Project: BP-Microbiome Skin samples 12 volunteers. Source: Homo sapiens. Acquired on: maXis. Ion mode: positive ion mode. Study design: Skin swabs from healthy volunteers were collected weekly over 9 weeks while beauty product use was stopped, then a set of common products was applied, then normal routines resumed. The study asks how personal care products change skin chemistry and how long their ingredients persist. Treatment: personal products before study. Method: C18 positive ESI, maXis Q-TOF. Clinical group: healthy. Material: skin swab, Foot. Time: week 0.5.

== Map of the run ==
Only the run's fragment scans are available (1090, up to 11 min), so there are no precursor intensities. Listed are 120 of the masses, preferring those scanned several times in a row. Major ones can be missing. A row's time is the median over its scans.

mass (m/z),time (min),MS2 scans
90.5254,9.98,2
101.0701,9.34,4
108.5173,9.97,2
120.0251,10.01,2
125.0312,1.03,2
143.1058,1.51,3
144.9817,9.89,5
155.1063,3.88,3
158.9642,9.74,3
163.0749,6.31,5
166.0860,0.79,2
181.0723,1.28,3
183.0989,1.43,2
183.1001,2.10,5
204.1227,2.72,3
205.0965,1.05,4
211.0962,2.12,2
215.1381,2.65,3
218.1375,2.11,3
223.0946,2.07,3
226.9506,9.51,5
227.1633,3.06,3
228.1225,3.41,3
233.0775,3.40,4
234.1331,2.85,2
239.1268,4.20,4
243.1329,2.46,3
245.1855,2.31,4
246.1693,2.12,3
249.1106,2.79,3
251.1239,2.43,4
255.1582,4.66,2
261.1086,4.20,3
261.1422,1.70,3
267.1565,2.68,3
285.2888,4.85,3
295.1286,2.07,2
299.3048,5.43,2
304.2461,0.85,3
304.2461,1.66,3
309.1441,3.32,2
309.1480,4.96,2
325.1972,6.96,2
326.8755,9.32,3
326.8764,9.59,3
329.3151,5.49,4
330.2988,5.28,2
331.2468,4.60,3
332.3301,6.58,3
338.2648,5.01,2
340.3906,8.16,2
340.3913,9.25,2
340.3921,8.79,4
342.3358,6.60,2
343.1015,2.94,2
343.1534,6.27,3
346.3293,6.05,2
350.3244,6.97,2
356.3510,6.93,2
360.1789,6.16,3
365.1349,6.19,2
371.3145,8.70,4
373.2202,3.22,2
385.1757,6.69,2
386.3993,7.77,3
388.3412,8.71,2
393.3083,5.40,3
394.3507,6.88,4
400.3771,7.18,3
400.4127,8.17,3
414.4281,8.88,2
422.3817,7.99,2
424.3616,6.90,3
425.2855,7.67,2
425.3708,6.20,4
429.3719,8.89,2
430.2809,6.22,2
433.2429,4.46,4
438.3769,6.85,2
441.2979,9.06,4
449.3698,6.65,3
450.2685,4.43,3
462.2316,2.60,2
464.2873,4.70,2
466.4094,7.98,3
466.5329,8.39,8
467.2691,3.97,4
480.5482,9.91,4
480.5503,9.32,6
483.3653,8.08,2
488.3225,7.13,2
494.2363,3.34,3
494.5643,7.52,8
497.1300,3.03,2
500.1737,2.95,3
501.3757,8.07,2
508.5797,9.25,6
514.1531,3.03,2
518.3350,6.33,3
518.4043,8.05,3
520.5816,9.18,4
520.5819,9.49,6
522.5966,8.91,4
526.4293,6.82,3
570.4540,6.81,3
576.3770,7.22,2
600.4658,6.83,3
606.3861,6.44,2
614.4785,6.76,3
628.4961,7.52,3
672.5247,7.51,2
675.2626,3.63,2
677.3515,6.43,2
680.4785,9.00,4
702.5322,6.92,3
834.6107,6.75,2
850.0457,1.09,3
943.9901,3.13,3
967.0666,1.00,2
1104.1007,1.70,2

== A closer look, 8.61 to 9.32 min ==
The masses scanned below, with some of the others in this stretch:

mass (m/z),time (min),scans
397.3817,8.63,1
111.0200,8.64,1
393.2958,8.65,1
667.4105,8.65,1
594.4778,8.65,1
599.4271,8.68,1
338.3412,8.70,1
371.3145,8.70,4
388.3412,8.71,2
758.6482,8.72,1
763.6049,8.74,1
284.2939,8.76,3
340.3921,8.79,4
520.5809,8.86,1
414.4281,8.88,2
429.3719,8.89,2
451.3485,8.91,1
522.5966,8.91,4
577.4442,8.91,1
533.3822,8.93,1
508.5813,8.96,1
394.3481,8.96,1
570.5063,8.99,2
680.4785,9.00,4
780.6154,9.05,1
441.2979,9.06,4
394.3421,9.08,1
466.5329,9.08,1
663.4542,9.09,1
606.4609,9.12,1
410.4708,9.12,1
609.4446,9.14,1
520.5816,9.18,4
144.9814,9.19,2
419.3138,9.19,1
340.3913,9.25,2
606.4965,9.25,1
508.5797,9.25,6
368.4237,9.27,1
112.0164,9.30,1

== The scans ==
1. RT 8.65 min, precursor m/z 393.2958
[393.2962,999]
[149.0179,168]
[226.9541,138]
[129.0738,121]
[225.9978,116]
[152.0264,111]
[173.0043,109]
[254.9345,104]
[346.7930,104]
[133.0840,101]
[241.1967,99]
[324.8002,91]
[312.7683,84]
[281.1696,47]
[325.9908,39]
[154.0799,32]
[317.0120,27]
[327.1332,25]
Ion formula probably C22H42NaO4+. Another ion of the same compound would help confirm this.

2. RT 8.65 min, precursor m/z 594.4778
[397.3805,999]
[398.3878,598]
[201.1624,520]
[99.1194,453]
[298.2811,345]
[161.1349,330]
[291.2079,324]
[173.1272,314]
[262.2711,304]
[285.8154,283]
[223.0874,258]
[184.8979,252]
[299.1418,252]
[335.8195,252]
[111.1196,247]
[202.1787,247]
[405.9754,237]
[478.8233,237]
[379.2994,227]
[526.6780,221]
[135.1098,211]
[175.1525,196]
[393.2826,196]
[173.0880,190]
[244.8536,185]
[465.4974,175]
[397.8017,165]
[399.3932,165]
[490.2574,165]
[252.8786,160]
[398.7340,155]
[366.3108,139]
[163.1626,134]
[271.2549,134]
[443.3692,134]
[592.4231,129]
Ion formula probably C35H64NO6+. A better scan would help confirm this. Some main peaks are unassigned, so the spectrum may be mixed.

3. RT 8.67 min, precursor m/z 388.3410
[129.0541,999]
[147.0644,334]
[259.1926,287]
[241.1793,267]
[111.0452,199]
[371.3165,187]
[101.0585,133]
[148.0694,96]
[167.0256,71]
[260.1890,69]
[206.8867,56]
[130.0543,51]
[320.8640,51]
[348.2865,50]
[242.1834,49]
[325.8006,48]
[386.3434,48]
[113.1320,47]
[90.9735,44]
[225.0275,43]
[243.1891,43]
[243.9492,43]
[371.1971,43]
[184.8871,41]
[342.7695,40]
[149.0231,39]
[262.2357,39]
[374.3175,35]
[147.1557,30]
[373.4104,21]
[M+NH4]+ of C22H42O4, probably Di(2-ethylhexyl) adipate, CCCCC(CC)COC(=O)CCCCC(=O)OCC(CC)CCCC. A better scan would help confirm this.
Possible structures for C22H42O4 [M+NH4]+ (probability): Di(2-ethylhexyl) adipate, CCCCC(CC)COC(=O)CCCCC(=O)OCC(CC)CCCC 0.87; not listed 0.13

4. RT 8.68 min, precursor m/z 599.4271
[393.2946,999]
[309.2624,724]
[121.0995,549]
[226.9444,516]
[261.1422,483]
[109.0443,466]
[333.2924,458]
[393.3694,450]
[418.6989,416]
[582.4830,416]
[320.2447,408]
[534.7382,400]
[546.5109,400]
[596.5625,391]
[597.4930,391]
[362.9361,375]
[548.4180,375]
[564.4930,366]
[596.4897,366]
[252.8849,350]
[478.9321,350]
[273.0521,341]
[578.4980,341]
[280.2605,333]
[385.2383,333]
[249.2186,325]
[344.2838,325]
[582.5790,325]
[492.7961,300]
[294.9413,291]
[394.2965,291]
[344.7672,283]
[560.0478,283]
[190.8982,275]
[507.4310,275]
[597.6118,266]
Ion formula probably C35H60NaO6+. Another ion of the same compound would help confirm this. Some main peaks are unassigned, so the spectrum may be mixed.

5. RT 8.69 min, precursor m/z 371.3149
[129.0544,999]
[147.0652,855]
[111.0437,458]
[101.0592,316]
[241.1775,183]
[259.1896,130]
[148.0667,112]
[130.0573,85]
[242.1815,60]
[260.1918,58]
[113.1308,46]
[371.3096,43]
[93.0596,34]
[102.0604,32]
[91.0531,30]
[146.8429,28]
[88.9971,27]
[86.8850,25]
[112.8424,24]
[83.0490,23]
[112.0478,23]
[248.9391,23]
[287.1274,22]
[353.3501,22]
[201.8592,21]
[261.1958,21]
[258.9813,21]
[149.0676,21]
Appears at about the same time as scan 3, and the two masses fit one molecule, C22H42O4, as [M+NH4]+ there and [M+H]+ here. Assigned product ions: 147.0652 C6H11O4+, 129.0544 C6H9O3+, 111.0437 C6H7O2+. Level 3: C22H42O4 | [M+H]+ | Di(2-ethylhexyl) adipate or isomer | CCCCC(CC)COC(=O)CCCCC(=O)OCC(CC)CCCC

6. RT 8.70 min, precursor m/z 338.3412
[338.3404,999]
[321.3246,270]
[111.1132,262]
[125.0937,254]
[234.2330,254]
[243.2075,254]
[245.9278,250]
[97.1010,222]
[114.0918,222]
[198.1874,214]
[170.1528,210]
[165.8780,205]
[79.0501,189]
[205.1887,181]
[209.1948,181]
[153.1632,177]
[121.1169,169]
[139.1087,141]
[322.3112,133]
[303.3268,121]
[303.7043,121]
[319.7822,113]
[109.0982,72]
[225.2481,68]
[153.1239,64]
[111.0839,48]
Ion formula C22H44NO+; adduct and structure open. A better scan would help confirm this. Some main peaks are unassigned, so the spectrum may be mixed.

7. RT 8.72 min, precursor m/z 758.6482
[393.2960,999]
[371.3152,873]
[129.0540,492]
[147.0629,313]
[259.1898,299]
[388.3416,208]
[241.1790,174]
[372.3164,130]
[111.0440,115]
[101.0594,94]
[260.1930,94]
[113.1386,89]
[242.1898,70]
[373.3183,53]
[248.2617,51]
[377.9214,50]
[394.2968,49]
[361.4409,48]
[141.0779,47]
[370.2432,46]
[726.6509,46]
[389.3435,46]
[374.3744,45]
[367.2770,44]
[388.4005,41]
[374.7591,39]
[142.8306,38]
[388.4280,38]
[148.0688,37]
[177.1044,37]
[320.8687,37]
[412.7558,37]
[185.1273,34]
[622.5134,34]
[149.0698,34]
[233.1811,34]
Comes out with scan 3, and the two masses fit one molecule, C22H42O4, as [M+NH4]+ there and [2M+NH4]+ here. [2M+NH4]+ of C22H42O4, probably Di(2-ethylhexyl) adipate, CCCCC(CC)COC(=O)CCCCC(=O)OCC(CC)CCCC. Another ion of the same compound would help confirm this.

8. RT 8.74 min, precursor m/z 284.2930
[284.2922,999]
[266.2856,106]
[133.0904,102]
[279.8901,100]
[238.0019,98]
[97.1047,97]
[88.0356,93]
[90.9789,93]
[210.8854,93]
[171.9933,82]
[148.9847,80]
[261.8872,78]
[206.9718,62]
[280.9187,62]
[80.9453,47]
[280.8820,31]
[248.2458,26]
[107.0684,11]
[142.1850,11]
Ion formula probably C18H38NO+. A better scan would help confirm this.

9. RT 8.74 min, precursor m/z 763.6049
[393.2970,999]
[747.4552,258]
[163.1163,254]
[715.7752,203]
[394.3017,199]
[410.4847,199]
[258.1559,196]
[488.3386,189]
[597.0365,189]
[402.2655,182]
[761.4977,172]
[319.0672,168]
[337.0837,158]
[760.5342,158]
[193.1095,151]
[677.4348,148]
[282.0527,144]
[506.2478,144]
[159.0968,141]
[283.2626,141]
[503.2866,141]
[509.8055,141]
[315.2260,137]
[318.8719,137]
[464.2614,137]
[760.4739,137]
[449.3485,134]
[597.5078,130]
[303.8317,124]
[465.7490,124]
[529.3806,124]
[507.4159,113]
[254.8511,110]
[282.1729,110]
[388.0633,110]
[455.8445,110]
Elutes with scan 3, and together they fit one molecule, C22H42O4, as [M+NH4]+ there and [2M+Na]+ here. So this ion is probably C44H84NaO8+.

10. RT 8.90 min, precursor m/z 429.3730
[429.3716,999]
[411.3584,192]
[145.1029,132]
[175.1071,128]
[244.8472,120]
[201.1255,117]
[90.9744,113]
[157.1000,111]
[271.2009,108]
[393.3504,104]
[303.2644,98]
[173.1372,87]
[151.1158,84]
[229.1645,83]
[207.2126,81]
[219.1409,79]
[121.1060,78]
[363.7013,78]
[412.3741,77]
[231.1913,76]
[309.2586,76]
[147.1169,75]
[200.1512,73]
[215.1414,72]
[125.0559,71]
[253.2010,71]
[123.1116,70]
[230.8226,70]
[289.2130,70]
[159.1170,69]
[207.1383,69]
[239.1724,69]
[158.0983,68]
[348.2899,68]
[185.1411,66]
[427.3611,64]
Precursor loses 2 H2O to 393.3504. Assigned product ions: 411.3584 C29H47O+, 393.3504 C29H45+, 201.1255 C14H17O+, 157.1000 C12H13+. Ion formula probably C29H49O2+.

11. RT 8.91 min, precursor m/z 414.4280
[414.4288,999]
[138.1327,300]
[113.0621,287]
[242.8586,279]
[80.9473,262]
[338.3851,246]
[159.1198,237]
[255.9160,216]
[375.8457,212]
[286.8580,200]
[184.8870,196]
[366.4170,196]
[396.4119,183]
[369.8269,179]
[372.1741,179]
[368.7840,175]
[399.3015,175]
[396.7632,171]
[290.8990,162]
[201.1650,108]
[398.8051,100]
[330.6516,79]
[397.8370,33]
Ion formula probably C26H56NO2+. A better scan would help confirm this. Some main peaks are unassigned, so the spectrum may be mixed.

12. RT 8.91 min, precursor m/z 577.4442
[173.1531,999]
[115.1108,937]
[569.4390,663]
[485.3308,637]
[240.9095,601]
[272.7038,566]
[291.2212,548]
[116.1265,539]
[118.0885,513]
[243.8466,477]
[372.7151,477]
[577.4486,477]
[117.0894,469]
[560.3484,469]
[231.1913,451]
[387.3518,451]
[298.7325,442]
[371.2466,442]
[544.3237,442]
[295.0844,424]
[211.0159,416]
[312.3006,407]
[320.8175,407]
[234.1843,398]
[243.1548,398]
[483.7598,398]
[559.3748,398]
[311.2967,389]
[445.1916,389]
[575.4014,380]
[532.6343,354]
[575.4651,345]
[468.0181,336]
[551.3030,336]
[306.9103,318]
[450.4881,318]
Ion formula probably C35H61O6+. A better scan would help confirm this. Some main peaks are unassigned, so the spectrum may be mixed.

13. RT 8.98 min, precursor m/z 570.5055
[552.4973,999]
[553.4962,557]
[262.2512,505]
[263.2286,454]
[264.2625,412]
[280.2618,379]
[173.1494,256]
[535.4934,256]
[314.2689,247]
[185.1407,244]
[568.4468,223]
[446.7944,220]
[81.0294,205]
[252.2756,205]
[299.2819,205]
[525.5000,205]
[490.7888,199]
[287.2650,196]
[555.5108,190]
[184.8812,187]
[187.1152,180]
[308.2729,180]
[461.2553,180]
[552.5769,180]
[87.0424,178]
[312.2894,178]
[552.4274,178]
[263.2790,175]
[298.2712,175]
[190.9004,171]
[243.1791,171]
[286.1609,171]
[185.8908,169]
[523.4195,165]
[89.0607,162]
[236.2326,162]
Precursor loses H2O to 552.4973. Ion formula probably C34H68NO5+. A better scan would help confirm this. Some main peaks are unassigned, so the spectrum may be mixed.

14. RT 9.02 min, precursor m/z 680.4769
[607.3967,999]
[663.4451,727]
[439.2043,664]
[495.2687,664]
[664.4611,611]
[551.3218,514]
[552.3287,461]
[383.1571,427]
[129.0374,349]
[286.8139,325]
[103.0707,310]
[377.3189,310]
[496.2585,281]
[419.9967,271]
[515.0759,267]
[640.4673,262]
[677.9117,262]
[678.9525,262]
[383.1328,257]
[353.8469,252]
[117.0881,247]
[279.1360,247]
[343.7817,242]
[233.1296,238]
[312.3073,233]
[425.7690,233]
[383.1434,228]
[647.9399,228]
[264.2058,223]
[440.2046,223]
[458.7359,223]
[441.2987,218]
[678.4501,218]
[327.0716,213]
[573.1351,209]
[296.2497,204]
Precursor loses NH3 to 663.4451. Ion formula probably C42H67NO4P+. A better scan would help confirm this.

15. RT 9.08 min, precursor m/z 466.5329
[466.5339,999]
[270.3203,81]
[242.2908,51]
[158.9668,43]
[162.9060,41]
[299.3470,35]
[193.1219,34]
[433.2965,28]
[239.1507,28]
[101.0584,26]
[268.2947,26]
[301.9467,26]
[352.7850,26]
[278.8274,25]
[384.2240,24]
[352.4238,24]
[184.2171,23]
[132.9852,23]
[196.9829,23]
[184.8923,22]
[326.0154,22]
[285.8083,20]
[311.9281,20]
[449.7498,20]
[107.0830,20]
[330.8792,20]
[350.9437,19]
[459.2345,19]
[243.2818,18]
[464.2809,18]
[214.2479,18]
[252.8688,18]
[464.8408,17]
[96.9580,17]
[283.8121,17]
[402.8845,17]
Ion formula probably C32H68N+. A better scan would help confirm this.

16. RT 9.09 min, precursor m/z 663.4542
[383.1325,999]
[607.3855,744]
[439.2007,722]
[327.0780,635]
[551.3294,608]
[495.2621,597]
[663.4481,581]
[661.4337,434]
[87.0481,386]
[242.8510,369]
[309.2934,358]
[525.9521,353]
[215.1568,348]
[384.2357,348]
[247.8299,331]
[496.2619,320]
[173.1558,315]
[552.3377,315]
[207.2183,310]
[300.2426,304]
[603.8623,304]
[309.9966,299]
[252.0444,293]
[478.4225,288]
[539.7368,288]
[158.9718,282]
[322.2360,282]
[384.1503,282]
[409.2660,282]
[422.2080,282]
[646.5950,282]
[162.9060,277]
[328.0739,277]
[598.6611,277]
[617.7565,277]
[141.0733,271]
Ion formula probably C42H64O4P+. Some main peaks are unassigned, so the spectrum may be mixed.

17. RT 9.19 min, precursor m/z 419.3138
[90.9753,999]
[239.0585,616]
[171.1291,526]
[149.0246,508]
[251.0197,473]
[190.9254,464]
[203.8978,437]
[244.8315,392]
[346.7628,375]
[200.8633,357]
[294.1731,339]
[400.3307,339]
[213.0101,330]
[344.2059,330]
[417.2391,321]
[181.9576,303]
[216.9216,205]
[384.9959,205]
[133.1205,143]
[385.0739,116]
Ion formula probably C26H43O4+. A better scan would help confirm this. Some main peaks are unassigned, so the spectrum may be mixed.

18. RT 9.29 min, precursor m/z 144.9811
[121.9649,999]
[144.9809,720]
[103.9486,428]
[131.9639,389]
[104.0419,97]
Reads as iron adduct ion (FeC3H7NO2+). A better scan would help confirm this.

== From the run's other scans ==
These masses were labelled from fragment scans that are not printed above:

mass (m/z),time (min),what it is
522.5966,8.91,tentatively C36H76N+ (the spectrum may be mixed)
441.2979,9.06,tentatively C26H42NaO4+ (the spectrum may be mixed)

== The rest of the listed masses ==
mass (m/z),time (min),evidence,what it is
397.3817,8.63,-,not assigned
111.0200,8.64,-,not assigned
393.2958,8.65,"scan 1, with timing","probably [M+Na]+ of the molecule that gives 388.3412 (likely Di(2-ethylhexyl) adipate), usually a lab contaminant"
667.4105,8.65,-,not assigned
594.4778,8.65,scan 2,tentatively C35H64NO6+ (the spectrum may be mixed)
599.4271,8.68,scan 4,tentatively C35H60NaO6+ (the spectrum may be mixed)
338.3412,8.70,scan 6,probably C22H44NO+ (the spectrum may be mixed)
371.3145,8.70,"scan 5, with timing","probably [M+H]+ of the molecule that gives 388.3412 (likely Di(2-ethylhexyl) adipate), usually a lab contaminant"
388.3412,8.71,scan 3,"likely Di(2-ethylhexyl) adipate, C22H42O4 [M+NH4]+, usually a lab contaminant"
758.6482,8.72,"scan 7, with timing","probably [2M+NH4]+ of the molecule that gives 388.3412 (likely Di(2-ethylhexyl) adipate), usually a lab contaminant"
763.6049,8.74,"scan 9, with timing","probably [2M+Na]+ of the molecule that gives 388.3412 (likely Di(2-ethylhexyl) adipate), usually a lab contaminant"
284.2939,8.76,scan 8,tentatively C18H38NO+
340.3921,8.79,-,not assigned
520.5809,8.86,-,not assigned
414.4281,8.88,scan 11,tentatively C26H56NO2+ (the spectrum may be mixed)
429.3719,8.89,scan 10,tentatively C29H49O2+
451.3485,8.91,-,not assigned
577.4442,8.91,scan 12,tentatively C35H61O6+ (the spectrum may be mixed)
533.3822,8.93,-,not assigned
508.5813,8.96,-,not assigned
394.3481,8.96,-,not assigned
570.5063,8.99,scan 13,tentatively C34H68NO5+ (the spectrum may be mixed)
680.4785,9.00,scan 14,tentatively C42H67NO4P+
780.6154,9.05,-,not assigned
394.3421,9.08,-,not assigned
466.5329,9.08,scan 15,tentatively C32H68N+
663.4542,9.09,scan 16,tentatively C42H64O4P+ (the spectrum may be mixed)
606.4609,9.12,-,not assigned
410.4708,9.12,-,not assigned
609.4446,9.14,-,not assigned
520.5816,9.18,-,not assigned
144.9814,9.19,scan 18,probably an iron adduct ion
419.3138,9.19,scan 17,tentatively C26H43O4+ (the spectrum may be mixed)
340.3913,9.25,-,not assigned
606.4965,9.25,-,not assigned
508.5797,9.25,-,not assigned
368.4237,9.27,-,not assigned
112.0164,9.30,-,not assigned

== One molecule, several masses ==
- At 8.71 min, 5 masses probably come from one molecule, likely Di(2-ethylhexyl) adipate (C22H42O4), usually a lab contaminant: 388.3412 [M+NH4]+, 371.3145 [M+H]+, 393.2958 [M+Na]+, 763.6049 [2M+Na]+ and 758.6482 [2M+NH4]+.